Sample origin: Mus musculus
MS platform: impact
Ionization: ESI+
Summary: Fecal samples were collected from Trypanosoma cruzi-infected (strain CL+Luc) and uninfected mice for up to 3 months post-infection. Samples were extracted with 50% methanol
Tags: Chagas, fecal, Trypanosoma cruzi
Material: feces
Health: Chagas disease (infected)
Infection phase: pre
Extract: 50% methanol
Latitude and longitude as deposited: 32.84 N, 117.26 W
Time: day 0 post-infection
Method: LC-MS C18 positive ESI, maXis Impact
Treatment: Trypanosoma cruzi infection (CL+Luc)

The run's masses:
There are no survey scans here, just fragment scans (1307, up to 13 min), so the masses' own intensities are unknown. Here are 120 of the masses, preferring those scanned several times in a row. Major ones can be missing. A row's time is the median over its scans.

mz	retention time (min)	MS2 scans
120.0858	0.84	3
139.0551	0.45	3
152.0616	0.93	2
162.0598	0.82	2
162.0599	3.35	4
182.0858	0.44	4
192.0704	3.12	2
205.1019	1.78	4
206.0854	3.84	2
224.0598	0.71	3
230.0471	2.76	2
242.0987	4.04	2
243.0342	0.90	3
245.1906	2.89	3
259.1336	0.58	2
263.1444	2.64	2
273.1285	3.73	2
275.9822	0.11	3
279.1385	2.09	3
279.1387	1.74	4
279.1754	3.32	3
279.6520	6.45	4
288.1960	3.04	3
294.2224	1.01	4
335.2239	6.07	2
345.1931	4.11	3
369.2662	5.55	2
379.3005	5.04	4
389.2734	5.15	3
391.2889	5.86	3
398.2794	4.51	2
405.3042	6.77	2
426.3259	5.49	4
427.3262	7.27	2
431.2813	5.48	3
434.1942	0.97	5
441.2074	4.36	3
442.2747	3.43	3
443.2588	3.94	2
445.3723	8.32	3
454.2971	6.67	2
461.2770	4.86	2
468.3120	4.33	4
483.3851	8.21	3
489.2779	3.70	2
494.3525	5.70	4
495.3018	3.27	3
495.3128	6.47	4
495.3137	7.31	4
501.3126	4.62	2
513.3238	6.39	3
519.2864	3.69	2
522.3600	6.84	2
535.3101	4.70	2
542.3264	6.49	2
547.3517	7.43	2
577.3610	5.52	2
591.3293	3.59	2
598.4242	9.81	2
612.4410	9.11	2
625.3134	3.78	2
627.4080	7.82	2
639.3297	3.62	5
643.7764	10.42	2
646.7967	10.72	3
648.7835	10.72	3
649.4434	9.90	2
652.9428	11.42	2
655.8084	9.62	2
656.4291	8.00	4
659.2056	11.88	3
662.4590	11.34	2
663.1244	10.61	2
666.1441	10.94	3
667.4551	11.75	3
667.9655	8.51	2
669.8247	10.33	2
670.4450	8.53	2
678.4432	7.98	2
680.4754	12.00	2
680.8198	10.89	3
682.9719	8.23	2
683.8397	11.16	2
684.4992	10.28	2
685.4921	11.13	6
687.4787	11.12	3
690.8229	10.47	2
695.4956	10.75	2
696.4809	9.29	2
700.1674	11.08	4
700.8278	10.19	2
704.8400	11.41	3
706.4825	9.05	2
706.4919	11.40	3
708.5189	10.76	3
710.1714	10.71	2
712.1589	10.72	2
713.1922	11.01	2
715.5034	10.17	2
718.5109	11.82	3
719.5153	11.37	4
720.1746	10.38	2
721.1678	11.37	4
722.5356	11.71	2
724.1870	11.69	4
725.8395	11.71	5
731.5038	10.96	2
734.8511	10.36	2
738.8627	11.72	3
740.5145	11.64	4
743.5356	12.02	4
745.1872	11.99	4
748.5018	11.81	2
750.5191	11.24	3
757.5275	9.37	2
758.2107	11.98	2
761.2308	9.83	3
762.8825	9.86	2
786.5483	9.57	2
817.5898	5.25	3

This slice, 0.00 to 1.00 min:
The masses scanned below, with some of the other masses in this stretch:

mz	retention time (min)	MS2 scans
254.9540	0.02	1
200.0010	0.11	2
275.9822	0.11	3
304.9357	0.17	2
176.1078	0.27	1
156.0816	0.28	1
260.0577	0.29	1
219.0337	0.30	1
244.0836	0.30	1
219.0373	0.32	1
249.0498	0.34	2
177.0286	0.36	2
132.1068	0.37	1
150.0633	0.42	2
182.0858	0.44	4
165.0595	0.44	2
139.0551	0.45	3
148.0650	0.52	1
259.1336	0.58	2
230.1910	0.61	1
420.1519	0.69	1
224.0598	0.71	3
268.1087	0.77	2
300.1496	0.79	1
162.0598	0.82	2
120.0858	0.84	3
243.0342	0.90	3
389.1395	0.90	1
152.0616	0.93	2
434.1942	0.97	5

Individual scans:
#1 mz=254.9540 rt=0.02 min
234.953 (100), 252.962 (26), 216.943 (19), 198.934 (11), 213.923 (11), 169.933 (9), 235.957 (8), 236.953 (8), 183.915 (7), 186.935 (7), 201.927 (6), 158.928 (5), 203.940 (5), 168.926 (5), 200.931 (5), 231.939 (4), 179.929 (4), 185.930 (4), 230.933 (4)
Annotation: Likely inorganic or metal-containing ion.

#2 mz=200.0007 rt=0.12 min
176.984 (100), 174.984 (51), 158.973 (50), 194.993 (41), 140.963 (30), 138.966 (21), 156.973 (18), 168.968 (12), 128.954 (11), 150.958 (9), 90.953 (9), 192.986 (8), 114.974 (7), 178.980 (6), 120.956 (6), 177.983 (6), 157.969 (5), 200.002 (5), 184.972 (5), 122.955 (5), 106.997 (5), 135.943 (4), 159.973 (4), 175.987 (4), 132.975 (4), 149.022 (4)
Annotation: Likely inorganic or metal-containing ion.

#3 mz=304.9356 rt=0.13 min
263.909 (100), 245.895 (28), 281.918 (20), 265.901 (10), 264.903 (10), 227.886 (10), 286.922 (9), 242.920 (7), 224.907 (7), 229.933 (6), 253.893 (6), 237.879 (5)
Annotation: Likely inorganic or metal-containing ion.

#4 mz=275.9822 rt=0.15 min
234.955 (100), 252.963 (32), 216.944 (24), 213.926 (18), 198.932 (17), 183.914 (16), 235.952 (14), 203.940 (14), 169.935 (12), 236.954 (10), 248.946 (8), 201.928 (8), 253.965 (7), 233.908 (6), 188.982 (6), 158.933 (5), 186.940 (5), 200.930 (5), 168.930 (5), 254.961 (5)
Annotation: Likely inorganic or metal-containing ion.

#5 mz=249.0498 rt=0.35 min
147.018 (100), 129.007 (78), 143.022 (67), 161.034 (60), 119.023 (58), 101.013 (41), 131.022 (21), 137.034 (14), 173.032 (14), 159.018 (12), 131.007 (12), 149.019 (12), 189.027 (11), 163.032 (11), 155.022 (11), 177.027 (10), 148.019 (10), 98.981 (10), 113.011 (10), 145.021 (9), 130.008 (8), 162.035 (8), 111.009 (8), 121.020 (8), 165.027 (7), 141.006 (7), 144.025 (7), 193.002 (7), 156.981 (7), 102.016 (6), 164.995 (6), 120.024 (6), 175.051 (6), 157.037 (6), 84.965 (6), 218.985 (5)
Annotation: Likely calcium adduct ion: CaC11H14N2Cl+.

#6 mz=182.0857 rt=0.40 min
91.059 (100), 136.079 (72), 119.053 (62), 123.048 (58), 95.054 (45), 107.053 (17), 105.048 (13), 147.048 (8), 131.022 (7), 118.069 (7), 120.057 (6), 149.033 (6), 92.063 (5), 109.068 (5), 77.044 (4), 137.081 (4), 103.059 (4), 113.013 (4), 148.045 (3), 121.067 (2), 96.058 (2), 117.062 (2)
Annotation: Level 4: C6H15NO3S | [M+H]+.
Annotated peaks: 91.059 = C4H11S+ (C2H5NO3 lost) | 103.059 = C5H11S+ (CH5NO3 lost) | 107.053 = C4H11OS+ (C2H5NO2 lost) | 118.069 = C5H12NS+ (CH2O2 + H2O lost) | 119.053 = C5H11OS+ (CH5NO2 lost) | 123.048 = C4H11O2S+ (C2H5NO lost) | 136.079 = C5H14NOS+ (CH2O2 lost) | 147.048 = C6H11O2S+ (H2O + NH3 lost)

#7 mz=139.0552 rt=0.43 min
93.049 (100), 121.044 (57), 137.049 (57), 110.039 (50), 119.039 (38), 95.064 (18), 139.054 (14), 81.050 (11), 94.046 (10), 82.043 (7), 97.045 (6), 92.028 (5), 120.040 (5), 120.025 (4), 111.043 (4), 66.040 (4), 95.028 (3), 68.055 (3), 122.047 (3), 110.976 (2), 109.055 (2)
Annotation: Neutral losses: H2O to 121.044, CH2O2 to 93.049.

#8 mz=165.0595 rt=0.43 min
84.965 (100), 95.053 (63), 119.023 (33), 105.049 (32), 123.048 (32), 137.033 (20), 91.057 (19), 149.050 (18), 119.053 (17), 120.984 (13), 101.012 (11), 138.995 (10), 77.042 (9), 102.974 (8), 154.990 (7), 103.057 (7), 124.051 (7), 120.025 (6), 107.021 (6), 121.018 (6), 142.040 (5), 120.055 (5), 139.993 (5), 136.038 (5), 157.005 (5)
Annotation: Likely inorganic or metal-containing ion. A better scan would help confirm this.

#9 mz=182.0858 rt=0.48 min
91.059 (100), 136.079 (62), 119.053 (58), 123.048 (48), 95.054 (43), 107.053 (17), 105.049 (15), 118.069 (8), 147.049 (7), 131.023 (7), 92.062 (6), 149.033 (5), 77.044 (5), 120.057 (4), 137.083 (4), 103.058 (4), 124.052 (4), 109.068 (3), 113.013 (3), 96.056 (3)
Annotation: Candidate ion formulas, none certain: C6H16NO3S+, score 0.83. Top candidate: [M+H]+ of C6H15NO3S. Under C6H16NO3S+: fragment formulas: 147.049 C6H11O2S+, 136.079 C5H14NOS+, 123.048 C4H11O2S+, 119.053 C5H11OS+, 118.069 C5H12NS+, 107.053 C4H11OS+, 91.059 C4H11S+, 77.044 C3H9S+. Neutral losses: CH2O2 to 136.079, C2H5NO2 to 107.053.

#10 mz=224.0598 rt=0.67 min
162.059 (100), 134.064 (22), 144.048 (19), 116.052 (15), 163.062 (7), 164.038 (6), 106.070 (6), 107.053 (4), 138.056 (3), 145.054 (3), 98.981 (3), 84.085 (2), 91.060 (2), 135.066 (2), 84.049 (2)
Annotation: Ion formula probably C7H14NO5S+. Another ion of the same compound would help confirm this.
Annotated peaks: 106.070 = C4H12NS+ (C3H2O5 lost) | 107.053 = C4H11OS+ (C3H3NO4 lost) | 116.052 = C5H10NS+ (C2H4O5 lost) | 134.064 = C5H12NOS+ (C2H2O4 lost) | 144.048 = C6H10NOS+ (CH4O4 lost) | 162.059 = C6H12NO2S+ (CH2O3 lost) | 164.038 = C5H10NO3S+ (C2H4O2 lost)

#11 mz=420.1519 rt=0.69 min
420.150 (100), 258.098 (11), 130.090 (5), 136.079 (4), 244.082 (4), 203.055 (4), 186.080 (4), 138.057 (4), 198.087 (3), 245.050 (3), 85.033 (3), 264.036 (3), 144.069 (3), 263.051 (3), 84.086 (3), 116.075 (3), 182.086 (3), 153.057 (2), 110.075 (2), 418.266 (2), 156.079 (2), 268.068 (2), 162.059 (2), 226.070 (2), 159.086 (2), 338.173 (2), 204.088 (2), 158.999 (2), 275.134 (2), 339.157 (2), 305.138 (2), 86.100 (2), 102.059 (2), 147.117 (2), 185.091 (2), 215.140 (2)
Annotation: Ion formula probably C15H27NNaO11+. A better scan would help confirm this.
Chance of each structure for C15H27NO11 [M+Na]+: beta-Galp-(1->4)-GlcpNAc-OMe, COC1OC(CO)C(OC2OC(CO)C(O)C(O)C2O)C(O)C1NC(C)=O 0.08 | COCC1OC(O)C(NC(C)=O)C(OC2OC(CO)C(O)C(O)C2O)C1O 0.06 | COC1OC(CO)C(O)C(OC2OC(CO)C(O)C(O)C2O)C1NC(C)=O 0.04 | COC1OC(COC2OC(CO)C(O)C(O)C2O)C(O)C(O)C1NC(C)=O 0.04 | COC1OC(CNC(C)=O)C(OC2OC(CO)C(O)C(O)C2O)C(O)C1O 0.03 | none of these 0.75
Annotated peaks: 138.057 = C7H8NO2+ | 153.057 = C8H9O3+ | 204.088 = C8H14NO5+ | 245.050 = C6H13O10+ (C9H14NNaO lost) | 268.068 = C8H14NO9+ (C7H13NaO2 lost) | 420.150 = C15H27NNaO11+ precursor

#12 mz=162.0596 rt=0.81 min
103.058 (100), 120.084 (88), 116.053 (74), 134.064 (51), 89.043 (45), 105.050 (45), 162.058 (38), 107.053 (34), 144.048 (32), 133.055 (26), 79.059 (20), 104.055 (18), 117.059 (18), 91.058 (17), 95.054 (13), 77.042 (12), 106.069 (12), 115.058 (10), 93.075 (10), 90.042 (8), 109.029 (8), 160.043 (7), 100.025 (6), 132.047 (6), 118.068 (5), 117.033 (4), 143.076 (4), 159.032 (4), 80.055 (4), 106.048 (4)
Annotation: Ion formula probably C6H12NO2S+. A better scan would help confirm this.
Annotated peaks: 77.042 = C3H9S+ (C3H3NO2 lost) | 89.043 = C4H9S+ (C2H3NO2 lost) | 91.058 = C4H11S+ (C2HNO2 lost) | 103.058 = C5H11S+ (CHNO2 lost) | 104.055 = C4H10NS+ (C2H2O2 lost) | 106.069 = C4H12NS+ (C2O2 lost) | 107.053 = C4H11OS+ (C2HNO lost) | 116.053 = C5H10NS+ (CH2O2 lost) | 118.068 = C5H12NS+ (CO2 lost) | 134.064 = C5H12NOS+ (CO lost) | 144.048 = C6H10NOS+ (H2O lost) | 162.058 = C6H12NO2S+ precursor

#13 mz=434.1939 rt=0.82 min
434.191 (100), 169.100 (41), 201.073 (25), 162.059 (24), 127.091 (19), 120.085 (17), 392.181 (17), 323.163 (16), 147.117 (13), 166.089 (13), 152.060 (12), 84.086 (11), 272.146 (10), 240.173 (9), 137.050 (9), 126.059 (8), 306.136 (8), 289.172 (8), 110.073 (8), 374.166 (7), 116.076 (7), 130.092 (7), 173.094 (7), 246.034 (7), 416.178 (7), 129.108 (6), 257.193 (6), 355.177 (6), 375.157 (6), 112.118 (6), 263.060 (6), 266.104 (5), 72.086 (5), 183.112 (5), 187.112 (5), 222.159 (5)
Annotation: Ion formula probably C17H32N5O4S2+. A better scan would help confirm this.
Annotated peaks: 110.073 = C5H8N3+ | 120.085 = C5H14NS+ | 147.117 = C11H15+ | 162.059 = C6H12NO2S+ | 166.089 = C9H12NO2+ | 173.094 = C7H13N2O3+ | 201.073 = C13H13S+ | 240.173 = C12H22N3O2+ (C5H10N2O2S2 lost) | 263.060 = C14H15OS2+ | 266.104 = C14H20NS2+ (C3H12N4O4 lost) | 289.172 = C12H25N4O2S+ (C5H7NO2S lost) | 375.157 = C15H27N4O3S2+ (C2H5NO lost) | 392.181 = C15H30N5O3S2+ (C2H2O lost) | 416.178 = C17H30N5O3S2+ (H2O lost) | 434.191 = C17H32N5O4S2+ precursor

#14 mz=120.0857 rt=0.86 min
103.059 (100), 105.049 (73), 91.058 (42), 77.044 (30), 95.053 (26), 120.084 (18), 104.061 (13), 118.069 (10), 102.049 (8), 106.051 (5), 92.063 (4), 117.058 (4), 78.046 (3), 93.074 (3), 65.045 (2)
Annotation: Ion formula probably C5H14NS+. This spectrum alone may not be enough to confirm it.

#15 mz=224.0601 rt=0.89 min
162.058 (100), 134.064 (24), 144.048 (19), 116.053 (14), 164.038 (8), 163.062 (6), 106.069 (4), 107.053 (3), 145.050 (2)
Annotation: Ion formula probably C7H14NO5S+. Another ion of the same compound would help confirm this.
Annotated peaks: 116.053 = C5H10NS+ (C2H4O5 lost) | 134.064 = C5H12NOS+ (C2H2O4 lost) | 144.048 = C6H10NOS+ (CH4O4 lost) | 162.058 = C6H12NO2S+ (CH2O3 lost) | 164.038 = C5H10NO3S+ (C2H4O2 lost)

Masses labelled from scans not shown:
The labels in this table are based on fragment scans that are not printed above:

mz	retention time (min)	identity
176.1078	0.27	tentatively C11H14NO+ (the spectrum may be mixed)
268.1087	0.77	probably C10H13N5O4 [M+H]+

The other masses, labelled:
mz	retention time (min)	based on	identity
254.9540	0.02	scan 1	probably an inorganic or metal-containing ion
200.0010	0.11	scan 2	probably an inorganic or metal-containing ion
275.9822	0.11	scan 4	probably an inorganic or metal-containing ion
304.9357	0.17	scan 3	probably an inorganic or metal-containing ion
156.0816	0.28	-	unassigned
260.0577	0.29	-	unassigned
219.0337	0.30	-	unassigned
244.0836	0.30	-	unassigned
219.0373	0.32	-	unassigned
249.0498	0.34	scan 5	probably a calcium adduct ion
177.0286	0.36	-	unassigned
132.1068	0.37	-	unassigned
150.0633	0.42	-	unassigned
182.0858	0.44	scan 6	probably C6H15NO3S [M+H]+
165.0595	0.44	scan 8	probably an inorganic or metal-containing ion
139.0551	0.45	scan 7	unassigned
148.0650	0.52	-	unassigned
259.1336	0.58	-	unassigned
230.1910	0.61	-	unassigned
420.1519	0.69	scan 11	tentatively C15H27NNaO11+
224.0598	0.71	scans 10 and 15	tentatively C7H14NO5S+
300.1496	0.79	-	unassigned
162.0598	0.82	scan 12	tentatively C6H12NO2S+
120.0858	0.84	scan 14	tentatively C5H14NS+
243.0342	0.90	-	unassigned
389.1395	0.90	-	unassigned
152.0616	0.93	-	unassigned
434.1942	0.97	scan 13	tentatively C17H32N5O4S2+